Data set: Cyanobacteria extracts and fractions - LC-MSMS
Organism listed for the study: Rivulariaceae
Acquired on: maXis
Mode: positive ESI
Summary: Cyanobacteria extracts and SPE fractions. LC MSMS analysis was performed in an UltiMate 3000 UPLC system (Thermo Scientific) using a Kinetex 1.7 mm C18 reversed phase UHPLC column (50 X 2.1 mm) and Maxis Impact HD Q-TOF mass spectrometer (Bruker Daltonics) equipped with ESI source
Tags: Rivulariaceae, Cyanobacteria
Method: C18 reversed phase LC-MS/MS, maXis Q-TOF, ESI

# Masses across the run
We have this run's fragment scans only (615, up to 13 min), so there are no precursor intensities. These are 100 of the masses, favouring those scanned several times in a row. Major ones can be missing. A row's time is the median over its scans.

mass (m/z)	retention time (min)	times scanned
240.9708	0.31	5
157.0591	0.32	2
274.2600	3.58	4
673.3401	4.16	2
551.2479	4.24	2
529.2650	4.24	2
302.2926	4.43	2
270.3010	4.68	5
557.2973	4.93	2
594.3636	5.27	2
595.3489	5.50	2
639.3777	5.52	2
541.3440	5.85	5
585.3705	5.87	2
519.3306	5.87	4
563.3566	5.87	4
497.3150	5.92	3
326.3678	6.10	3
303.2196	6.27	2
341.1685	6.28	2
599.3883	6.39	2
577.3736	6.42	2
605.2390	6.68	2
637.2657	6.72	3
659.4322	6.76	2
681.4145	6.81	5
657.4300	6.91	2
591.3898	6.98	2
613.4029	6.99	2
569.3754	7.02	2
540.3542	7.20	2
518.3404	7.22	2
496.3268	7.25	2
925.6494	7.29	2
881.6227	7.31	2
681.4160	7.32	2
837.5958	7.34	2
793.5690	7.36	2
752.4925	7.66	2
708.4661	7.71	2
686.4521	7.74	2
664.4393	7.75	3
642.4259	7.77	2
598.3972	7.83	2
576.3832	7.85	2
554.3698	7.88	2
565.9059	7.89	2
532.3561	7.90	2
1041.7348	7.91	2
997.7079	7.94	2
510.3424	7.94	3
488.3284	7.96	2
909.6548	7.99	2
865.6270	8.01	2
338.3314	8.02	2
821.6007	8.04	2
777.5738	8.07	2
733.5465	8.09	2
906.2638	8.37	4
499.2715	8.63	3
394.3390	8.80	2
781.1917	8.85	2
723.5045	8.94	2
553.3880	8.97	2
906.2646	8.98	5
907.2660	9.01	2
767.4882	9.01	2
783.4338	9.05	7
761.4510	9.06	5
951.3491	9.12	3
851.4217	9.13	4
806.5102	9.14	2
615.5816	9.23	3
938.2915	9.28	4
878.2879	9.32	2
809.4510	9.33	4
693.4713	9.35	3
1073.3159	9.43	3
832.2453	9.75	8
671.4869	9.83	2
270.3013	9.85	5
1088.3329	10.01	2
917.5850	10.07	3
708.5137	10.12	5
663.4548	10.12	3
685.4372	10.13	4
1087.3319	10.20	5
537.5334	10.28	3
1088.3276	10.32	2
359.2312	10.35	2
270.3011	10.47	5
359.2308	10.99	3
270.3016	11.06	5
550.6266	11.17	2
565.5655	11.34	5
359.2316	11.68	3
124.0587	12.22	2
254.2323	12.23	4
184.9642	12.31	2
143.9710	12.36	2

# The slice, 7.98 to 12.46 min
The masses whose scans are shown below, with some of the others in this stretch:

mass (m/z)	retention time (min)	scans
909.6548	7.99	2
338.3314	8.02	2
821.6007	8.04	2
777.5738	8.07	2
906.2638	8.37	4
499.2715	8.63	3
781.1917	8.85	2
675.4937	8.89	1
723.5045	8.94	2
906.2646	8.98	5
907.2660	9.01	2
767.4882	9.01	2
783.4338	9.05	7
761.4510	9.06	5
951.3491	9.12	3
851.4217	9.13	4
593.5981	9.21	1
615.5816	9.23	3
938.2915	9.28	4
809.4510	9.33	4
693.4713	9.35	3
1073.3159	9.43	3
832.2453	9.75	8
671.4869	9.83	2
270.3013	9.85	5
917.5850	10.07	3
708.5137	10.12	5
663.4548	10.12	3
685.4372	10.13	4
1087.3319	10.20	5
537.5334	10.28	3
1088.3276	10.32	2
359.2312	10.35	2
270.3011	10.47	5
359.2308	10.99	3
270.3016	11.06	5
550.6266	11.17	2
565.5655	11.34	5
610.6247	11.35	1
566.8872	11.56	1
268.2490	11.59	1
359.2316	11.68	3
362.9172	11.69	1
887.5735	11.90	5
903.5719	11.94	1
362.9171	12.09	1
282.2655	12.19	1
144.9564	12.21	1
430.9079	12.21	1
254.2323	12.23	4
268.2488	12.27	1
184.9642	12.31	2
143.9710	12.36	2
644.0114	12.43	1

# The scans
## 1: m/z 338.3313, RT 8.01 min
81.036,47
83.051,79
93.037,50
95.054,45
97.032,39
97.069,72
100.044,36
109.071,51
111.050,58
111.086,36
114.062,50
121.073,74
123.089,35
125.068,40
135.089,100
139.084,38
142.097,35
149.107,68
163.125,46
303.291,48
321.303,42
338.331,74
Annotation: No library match. No formula scored well. Precursor loses NH3 to 321.303, H2O + NH3 to 303.291.

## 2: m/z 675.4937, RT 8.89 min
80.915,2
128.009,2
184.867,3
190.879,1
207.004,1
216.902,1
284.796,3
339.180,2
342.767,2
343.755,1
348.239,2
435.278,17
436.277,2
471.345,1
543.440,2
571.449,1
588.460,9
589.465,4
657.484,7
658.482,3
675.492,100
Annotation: Composition C37H68N2NaO7+; not identified further. Class: Carboxylic acids and derivatives. A better scan would help confirm this.
Assigned peaks: 348.239 C17H34NO6+; 571.449 C35H59N2O4+; 657.484 C37H66N2NaO6+ (H2O lost); 675.492 C37H68N2NaO7+ (precursor)

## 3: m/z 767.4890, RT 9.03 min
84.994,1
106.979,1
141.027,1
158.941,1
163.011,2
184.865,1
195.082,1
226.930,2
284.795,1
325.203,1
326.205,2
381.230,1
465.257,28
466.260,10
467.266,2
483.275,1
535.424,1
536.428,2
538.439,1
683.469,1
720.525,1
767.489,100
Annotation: Ion formula probably C40H73NaO10P+.

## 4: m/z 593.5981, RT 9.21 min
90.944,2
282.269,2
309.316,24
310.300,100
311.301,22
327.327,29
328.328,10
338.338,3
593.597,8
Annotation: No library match. Ranked ion formulas (unconfirmed): C38H77N2O2+, score 0.30.

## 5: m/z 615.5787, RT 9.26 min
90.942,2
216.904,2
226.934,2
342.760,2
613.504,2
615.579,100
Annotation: Likely inorganic or metal-containing ion. A better scan would help confirm this.

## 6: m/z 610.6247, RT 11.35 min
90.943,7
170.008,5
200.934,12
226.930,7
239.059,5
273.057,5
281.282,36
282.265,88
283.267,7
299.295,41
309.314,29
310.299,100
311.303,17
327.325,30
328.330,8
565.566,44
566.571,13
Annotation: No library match. Ranked ion formulas (unconfirmed): C38H80N3O2+, score 0.11. By mass alone: 170.008 C6H4NO5+.

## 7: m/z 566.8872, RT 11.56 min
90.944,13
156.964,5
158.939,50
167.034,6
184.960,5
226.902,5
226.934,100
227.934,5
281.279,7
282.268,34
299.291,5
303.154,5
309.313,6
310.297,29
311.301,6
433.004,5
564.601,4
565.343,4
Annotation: Likely salt cluster ion. A better scan would help confirm this.

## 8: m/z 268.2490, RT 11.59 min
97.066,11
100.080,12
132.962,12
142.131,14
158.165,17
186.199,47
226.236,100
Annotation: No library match. No formula scored well. Precursor loses C2H2O to 226.236. By mass alone: 158.165 C8H20N3+.

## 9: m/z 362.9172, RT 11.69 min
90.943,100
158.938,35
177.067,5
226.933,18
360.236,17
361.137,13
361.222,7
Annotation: Likely inorganic or metal-containing ion.

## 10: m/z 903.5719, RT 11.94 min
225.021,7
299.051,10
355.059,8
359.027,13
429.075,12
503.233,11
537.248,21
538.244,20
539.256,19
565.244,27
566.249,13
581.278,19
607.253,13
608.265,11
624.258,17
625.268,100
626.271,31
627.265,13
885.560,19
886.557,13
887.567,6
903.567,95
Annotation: Tentatively C=Cc1c(C)c2cc3nc(c4c5nc(cc6[nH]c(cc1[nH]2)c(C)c6CC)C(C)=C5C(=O)OC4(O)C(=O)OC)C(CCC(=O)OCC=C(C)CCCC(C)CCCC(C)CCCC(C)C)C3C or a related isomer (C55H74N4O7, [M+H]+). This ion alone may not settle the call.
Assigned peaks: 503.233 C33H31N2O3+; 537.248 C32H33N4O4+; 565.244 C33H33N4O5+; 581.278 C34H37N4O5+; 607.253 C35H35N4O6+; 608.265 C37H38NO7+; 625.268 C35H37N4O7+; 903.567 C55H75N4O7+ (precursor)

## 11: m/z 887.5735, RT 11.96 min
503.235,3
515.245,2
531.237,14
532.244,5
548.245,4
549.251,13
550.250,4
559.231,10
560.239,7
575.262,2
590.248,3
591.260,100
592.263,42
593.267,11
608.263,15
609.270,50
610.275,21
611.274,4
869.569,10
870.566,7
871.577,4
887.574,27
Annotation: Ion formula probably C55H75N4O6+. This spectrum alone may not be enough to confirm it.
Assigned peaks: 531.237 C33H31N4O3+; 549.251 C33H33N4O4+; 559.231 C34H31N4O4+; 560.239 C36H34NO5+; 591.260 C35H35N4O5+; 609.270 C35H37N4O6+; 887.574 C55H75N4O6+ (precursor)
Chance of each structure for C55H74N4O6 [M+H]+: 0.10 Bacteriochlorophyll B, CC=C1c2cc3[nH]c4c(c3C)C(=O)C(C(=O)OC)c4c3nc(cc4[nH]c(cc(n2)C1C)c(C(C)=O)c4C)C(C)C3CCC(=O)OCC=C(C)CCCC(C)CCCC(C)CCCC(C)C; 0.03 C=Cc1c2[nH]c(c1C)C=C1NC(=C3c4[nH]c(c(C)c4C(=O)C3C(=O)OC)C=c3[nH]c(c(C=O)c3CC)=C2)C(CCC(=O)OCC=C(C)CCCC(C)CCCC(C)CCCC(C)C)C1C; 0.87 not listed

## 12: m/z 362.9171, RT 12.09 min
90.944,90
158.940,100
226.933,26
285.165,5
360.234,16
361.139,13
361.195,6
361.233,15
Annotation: Likely inorganic or metal-containing ion.

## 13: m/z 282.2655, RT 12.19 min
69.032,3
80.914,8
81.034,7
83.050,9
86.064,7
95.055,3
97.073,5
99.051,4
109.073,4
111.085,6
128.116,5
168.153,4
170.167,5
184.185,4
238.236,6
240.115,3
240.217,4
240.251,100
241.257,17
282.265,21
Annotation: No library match. No formula scored well. Precursor loses C2H2O to 240.251.

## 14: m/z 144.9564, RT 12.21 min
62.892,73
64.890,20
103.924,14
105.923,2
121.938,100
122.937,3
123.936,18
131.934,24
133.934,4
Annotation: Likely inorganic or metal-containing ion.

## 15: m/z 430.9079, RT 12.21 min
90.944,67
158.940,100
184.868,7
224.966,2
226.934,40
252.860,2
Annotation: Likely inorganic or metal-containing ion.

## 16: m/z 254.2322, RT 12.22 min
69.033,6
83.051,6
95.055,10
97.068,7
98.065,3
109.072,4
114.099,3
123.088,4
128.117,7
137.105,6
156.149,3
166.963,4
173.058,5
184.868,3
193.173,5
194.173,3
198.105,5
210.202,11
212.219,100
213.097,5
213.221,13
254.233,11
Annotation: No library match. No formula scored well. Precursor loses C2H2O to 212.219. By mass alone: 128.117 C6H14N3+.

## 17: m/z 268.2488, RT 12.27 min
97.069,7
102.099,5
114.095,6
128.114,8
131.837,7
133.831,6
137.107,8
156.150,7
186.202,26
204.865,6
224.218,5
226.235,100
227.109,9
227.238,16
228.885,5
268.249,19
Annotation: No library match. No formula scored well. Precursor loses C2H2O to 226.235. By mass alone: 137.107 C8H13N2+.

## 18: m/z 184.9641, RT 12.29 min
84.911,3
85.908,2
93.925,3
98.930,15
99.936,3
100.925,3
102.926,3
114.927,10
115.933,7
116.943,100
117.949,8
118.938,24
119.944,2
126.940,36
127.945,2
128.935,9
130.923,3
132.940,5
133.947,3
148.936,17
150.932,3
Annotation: Likely inorganic or metal-containing ion.

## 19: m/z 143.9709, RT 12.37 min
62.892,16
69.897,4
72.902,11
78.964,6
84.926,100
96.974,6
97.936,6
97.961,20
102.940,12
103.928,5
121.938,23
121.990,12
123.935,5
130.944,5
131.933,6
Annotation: Likely inorganic or metal-containing ion.

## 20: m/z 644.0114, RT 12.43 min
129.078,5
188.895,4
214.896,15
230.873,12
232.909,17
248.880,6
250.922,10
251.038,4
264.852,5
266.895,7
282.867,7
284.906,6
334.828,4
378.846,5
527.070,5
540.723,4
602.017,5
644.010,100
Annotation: Likely inorganic or metal-containing ion. A better scan would help confirm this.

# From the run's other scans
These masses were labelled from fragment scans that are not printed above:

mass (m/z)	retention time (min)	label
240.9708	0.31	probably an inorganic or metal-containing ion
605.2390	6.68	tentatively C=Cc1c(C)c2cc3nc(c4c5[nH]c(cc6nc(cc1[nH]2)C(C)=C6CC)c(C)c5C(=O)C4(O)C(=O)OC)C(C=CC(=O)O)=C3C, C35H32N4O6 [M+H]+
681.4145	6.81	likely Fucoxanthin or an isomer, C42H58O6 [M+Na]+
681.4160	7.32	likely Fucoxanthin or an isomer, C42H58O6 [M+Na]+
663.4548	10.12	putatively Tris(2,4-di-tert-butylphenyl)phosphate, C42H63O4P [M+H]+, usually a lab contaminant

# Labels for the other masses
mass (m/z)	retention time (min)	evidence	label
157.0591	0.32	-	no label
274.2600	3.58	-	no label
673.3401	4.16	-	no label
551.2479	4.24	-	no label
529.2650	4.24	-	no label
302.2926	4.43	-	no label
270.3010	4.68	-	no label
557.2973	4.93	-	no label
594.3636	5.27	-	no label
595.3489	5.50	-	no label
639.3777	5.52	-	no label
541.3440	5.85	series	likely a PEG-type polymer or detergent, one of a series 44.026 Da apart in neutral mass
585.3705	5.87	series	likely a PEG-type polymer or detergent, one of a series 44.026 Da apart in neutral mass
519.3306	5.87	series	likely a PEG-type polymer or detergent, one of a series 44.026 Da apart in neutral mass
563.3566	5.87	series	likely a PEG-type polymer or detergent, one of a series 44.026 Da apart in neutral mass
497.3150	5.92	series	likely a PEG-type polymer or detergent, one of a series 44.026 Da apart in neutral mass
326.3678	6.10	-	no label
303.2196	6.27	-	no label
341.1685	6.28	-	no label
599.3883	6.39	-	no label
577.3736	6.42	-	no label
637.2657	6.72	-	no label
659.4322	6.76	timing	probably [M+H]+ of the molecule that gives 681.4145 (likely Fucoxanthin or an isomer)
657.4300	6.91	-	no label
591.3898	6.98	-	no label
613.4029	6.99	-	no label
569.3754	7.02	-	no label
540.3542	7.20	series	likely a PEG-type polymer or detergent, one of a series 44.026 Da apart in neutral mass
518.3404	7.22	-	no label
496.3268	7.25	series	likely a PEG-type polymer or detergent, one of a series 44.026 Da apart in neutral mass
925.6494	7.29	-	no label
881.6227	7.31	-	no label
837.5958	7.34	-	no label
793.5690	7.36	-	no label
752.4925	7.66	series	likely a PEG-type polymer or detergent, one of a series 44.026 Da apart in neutral mass
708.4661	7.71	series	likely a PEG-type polymer or detergent, one of a series 44.026 Da apart in neutral mass
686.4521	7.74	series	likely a PEG-type polymer or detergent, one of a series 44.026 Da apart in neutral mass
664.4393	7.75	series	likely a PEG-type polymer or detergent, one of a series 44.026 Da apart in neutral mass
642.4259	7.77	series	likely a PEG-type polymer or detergent, one of a series 44.026 Da apart in neutral mass
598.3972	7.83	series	likely a PEG-type polymer or detergent, one of a series 44.026 Da apart in neutral mass
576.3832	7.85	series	likely a PEG-type polymer or detergent, one of a series 44.026 Da apart in neutral mass
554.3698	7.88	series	likely a PEG-type polymer or detergent, one of a series 44.026 Da apart in neutral mass
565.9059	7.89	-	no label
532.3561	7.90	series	likely a PEG-type polymer or detergent, one of a series 44.026 Da apart in neutral mass
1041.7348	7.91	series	likely a PEG-type polymer or detergent, one of a series 44.026 Da apart in neutral mass
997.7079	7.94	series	likely a PEG-type polymer or detergent, one of a series 44.026 Da apart in neutral mass
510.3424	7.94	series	likely a PEG-type polymer or detergent, one of a series 44.026 Da apart in neutral mass
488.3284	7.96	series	likely a PEG-type polymer or detergent, one of a series 44.026 Da apart in neutral mass
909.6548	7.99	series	likely a PEG-type polymer or detergent, one of a series 44.026 Da apart in neutral mass
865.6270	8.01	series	likely a PEG-type polymer or detergent, one of a series 44.026 Da apart in neutral mass
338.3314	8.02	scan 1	no label
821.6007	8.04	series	likely a PEG-type polymer or detergent, one of a series 44.026 Da apart in neutral mass
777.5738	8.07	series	likely a PEG-type polymer or detergent, one of a series 44.026 Da apart in neutral mass
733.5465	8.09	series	likely a PEG-type polymer or detergent, one of a series 44.026 Da apart in neutral mass
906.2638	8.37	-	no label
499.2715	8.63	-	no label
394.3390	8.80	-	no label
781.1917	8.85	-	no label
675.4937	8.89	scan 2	probably C37H68N2NaO7+
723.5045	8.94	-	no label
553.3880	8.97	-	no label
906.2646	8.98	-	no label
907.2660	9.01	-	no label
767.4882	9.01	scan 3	tentatively C40H73NaO10P+
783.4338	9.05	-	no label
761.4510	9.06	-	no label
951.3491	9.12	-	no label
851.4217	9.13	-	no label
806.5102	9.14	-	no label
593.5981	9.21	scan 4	no label
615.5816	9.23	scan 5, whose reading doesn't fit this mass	no label
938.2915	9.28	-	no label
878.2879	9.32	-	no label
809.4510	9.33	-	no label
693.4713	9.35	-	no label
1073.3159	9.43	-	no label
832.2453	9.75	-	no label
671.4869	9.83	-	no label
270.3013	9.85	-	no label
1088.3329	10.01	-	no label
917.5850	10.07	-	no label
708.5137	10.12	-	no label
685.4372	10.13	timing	probably [M+Na]+ of the molecule that gives 663.4548 (putatively Tris(2,4-di-tert-butylphenyl)phosphate), usually a lab contaminant
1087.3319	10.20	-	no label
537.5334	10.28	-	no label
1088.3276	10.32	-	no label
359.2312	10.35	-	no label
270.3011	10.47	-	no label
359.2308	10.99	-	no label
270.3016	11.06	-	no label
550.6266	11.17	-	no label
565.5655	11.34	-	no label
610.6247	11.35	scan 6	no label
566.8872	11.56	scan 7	probably a salt cluster ion
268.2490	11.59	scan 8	no label
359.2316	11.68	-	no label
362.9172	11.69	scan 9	probably an inorganic or metal-containing ion
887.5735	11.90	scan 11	tentatively C55H75N4O6+
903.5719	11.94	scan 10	tentatively C=Cc1c(C)c2cc3nc(c4c5nc(cc6[nH]c(cc1[nH]2)c(C)c6CC)C(C)=C5C(=O)OC4(O)C(=O)OC)C(CCC(=O)OCC=C(C)CCCC(C)CCCC(C)CCCC(C)C)C3C or an isomer, C55H74N4O7 [M+H]+
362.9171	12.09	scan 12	probably an inorganic or metal-containing ion
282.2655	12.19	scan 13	no label
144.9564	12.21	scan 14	probably an inorganic or metal-containing ion
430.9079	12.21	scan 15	probably an inorganic or metal-containing ion
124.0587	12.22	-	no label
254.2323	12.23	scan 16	no label
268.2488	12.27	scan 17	no label
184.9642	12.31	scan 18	probably an inorganic or metal-containing ion
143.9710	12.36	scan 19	probably an inorganic or metal-containing ion
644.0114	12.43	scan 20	probably an inorganic or metal-containing ion

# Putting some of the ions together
- At 6.81 min, 2 masses probably come from one molecule, likely Fucoxanthin or an isomer (C42H58O6): 681.4145 [M+Na]+ and 659.4322 [M+H]+.
- At 10.12 min, 2 masses probably come from one molecule, putatively Tris(2,4-di-tert-butylphenyl)phosphate (C42H63O4P), usually a lab contaminant: 663.4548 [M+H]+ and 685.4372 [M+Na]+.